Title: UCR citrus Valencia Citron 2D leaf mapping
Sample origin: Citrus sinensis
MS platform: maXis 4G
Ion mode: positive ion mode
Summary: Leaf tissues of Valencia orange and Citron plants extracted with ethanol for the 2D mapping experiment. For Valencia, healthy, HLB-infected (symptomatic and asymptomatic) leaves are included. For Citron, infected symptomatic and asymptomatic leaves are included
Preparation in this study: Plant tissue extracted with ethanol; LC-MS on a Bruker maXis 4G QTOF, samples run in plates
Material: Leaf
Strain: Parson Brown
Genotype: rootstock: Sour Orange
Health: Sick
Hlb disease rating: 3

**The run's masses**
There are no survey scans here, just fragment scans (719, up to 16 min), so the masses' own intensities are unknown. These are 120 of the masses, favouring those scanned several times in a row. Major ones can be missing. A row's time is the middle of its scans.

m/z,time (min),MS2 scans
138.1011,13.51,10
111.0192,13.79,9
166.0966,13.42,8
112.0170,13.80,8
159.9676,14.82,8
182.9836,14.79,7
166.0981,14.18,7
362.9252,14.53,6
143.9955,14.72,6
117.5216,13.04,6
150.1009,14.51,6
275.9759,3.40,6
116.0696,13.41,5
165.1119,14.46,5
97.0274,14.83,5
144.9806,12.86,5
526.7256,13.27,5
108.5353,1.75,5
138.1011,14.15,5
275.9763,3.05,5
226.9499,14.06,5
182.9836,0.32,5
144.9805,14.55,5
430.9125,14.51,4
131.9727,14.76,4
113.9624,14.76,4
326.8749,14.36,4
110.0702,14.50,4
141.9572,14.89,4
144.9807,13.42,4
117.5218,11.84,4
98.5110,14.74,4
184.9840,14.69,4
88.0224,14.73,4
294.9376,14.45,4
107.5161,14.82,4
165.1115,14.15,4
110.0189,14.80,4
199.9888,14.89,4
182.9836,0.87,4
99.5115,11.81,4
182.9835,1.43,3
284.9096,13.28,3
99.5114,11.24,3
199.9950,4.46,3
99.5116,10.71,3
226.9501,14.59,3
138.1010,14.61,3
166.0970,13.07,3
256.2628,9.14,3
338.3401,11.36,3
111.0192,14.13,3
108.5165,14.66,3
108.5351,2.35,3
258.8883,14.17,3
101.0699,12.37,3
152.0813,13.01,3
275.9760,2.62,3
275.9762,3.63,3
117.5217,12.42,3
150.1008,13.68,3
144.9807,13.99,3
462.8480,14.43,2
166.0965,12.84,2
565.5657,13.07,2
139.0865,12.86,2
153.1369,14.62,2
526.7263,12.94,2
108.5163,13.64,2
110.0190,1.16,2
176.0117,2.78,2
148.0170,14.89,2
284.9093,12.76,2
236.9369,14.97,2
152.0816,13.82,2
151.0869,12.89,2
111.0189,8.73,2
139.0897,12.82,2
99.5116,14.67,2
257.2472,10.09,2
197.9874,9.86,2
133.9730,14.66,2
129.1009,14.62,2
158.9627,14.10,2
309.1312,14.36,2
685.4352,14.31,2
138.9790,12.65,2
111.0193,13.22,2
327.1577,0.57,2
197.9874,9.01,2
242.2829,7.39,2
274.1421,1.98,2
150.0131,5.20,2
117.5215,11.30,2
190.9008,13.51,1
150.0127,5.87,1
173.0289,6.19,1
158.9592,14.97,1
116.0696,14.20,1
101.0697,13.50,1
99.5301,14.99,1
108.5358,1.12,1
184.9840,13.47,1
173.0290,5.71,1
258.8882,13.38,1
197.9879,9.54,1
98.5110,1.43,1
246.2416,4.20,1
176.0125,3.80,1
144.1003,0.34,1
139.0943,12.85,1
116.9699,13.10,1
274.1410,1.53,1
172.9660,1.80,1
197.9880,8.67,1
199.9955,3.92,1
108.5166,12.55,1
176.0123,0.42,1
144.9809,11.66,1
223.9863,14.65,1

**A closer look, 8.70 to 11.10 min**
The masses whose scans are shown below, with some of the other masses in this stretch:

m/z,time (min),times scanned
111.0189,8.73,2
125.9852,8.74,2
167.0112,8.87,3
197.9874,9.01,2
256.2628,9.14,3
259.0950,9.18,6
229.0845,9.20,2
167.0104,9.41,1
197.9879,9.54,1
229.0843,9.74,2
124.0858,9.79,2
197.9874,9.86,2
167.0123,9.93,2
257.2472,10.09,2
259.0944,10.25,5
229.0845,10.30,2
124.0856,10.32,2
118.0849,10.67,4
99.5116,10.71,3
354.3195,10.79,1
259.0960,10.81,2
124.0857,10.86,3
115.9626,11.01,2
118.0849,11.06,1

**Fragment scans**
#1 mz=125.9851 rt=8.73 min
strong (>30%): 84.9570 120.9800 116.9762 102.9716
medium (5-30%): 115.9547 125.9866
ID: Reads as inorganic or metal-containing ion. (p = 0.80)

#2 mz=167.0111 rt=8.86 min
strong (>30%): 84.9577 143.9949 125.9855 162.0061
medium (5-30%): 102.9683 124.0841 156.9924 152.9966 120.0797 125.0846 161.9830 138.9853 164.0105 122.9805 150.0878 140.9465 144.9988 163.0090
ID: Reads as inorganic or metal-containing ion. A better scan would help confirm this. (p = 0.67)

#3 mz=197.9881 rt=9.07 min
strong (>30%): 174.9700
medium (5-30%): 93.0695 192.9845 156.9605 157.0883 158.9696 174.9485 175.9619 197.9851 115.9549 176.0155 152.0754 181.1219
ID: Reads as inorganic or metal-containing ion. (p = 0.80)

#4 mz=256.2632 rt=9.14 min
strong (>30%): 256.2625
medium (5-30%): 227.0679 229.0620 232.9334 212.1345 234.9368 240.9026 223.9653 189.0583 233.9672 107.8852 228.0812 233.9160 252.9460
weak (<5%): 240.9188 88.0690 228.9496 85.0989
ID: Tentative composition C16H34NO+. A better scan would help confirm this.

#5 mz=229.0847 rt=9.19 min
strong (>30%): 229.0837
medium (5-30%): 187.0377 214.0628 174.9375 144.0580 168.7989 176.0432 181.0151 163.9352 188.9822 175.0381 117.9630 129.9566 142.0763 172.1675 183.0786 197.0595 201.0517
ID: Tentative composition C14H13O3+.

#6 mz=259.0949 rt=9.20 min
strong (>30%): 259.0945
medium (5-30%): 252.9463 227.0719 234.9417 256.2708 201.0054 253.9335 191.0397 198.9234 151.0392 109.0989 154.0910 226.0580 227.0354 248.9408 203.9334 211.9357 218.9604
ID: Composition C15H15O4+; not identified further. A better scan would help confirm this.

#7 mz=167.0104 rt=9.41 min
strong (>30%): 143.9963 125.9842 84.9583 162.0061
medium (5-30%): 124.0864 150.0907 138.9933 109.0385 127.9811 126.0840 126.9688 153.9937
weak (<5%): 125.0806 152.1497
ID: Reads as calcium adduct ion (CaC3H8N2O2Na+). (p = 0.61)

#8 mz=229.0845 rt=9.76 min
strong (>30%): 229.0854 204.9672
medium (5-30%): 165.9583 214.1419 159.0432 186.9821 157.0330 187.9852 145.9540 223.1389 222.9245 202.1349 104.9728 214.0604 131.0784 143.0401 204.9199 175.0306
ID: Tentative composition C14H13O3+. A better scan would help confirm this. Much of the strong signal is not assigned to this ion.

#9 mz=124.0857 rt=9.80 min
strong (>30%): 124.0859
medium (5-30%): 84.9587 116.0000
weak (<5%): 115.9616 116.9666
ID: Composition C6H10N3+; not identified further. A better scan would help confirm this.

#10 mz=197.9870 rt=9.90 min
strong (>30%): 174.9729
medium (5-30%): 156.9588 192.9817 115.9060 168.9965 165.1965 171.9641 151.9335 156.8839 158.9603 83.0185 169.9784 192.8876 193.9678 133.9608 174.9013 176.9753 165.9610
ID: Reads as inorganic or metal-containing ion. (p = 0.80)

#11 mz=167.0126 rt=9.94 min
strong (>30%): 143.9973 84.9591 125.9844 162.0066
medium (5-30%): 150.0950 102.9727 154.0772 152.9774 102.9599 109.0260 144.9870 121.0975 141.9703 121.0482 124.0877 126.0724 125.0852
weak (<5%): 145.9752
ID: Reads as calcium adduct ion (CaC5H7N2O2+). A better scan would help confirm this. (p = 0.83)

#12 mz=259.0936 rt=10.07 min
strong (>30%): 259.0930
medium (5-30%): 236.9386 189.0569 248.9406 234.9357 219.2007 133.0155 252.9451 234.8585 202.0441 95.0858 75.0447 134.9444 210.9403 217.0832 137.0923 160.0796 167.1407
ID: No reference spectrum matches. No confident formula. Mass differences fit C2H2O to 217.0832.

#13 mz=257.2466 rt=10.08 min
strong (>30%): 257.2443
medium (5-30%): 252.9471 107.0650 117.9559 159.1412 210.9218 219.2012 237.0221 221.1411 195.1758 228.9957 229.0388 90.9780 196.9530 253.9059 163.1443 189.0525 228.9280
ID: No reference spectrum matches. No confident formula.

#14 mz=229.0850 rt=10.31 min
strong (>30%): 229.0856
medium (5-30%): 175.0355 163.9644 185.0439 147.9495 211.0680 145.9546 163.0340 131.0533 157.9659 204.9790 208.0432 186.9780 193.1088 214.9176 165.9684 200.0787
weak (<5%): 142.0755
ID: Composition C14H13O3+; not identified further. A better scan would help confirm this.

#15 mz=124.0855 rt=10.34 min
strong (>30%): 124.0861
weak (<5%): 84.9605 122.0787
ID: Reads as inorganic or metal-containing ion. A better scan would help confirm this. (p = 0.76)

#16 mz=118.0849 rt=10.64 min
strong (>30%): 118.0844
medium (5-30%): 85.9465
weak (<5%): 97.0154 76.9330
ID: Reads as inorganic or metal-containing ion. A better scan would help confirm this. (p = 0.72)

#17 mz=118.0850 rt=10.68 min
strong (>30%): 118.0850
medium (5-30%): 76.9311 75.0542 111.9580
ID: Reads as inorganic or metal-containing ion. A better scan would help confirm this. (p = 0.72)

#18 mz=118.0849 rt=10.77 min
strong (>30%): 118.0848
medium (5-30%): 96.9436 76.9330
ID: Tentative composition C5H12NO2+.

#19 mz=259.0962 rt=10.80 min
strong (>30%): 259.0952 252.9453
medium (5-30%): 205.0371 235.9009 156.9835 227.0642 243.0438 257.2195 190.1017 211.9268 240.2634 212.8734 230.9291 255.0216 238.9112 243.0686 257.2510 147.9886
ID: Tentative composition C15H15O4+. A better scan would help confirm this.

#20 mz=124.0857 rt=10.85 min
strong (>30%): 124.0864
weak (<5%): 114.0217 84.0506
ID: Tentative composition C6H10N3+. A better scan would help confirm this.

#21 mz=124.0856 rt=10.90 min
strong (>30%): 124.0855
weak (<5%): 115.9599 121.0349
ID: Tentative composition C6H10N3+. A better scan would help confirm this.

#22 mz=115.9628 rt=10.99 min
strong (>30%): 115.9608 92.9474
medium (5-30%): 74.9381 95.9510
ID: Reads as inorganic or metal-containing ion. A better scan would help confirm this. (p = 0.77)

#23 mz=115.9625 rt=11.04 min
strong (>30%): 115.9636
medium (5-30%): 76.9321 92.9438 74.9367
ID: Reads as inorganic or metal-containing ion. A better scan would help confirm this. (p = 0.77)

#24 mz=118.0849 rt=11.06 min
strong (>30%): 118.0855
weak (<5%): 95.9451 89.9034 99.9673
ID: Reads as inorganic or metal-containing ion. A better scan would help confirm this. (p = 0.69)

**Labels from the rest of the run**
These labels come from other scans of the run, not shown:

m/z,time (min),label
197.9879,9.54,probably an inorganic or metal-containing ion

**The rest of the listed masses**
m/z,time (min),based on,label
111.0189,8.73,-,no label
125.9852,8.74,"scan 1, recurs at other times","probably an inorganic or metal-containing ion (perhaps background, or a peak's tail)"
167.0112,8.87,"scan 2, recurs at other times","probably an inorganic or metal-containing ion (perhaps background, or a peak's tail)"
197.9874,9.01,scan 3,probably an inorganic or metal-containing ion
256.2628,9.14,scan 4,tentatively C16H34NO+
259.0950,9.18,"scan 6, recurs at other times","probably C15H15O4+ (perhaps background, or a peak's tail)"
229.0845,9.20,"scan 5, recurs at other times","tentatively C14H13O3+ (perhaps background, or a peak's tail)"
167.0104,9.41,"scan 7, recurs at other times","probably a calcium adduct ion (perhaps background, or a peak's tail)"
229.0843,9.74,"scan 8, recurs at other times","tentatively C14H13O3+ (the spectrum may be mixed) (perhaps background, or a peak's tail)"
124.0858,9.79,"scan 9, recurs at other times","probably C6H10N3+ (perhaps background, or a peak's tail)"
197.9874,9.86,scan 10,probably an inorganic or metal-containing ion
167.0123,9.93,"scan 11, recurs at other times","probably a calcium adduct ion (perhaps background, or a peak's tail)"
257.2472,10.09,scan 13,no label
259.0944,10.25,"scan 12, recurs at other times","no label (perhaps background, or a peak's tail)"
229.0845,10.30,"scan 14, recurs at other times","probably C14H13O3+ (perhaps background, or a peak's tail)"
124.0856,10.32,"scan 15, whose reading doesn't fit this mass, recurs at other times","no label (perhaps background, or a peak's tail)"
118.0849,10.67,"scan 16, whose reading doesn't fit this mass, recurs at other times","no label (perhaps background, or a peak's tail)"
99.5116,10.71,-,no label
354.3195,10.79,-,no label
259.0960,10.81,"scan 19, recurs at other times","tentatively C15H15O4+ (perhaps background, or a peak's tail)"
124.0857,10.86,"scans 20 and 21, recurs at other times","tentatively C6H10N3+ (perhaps background, or a peak's tail)"
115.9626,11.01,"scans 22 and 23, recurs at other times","probably an inorganic or metal-containing ion (perhaps background, or a peak's tail)"
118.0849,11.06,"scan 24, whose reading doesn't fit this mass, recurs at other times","no label (perhaps background, or a peak's tail)"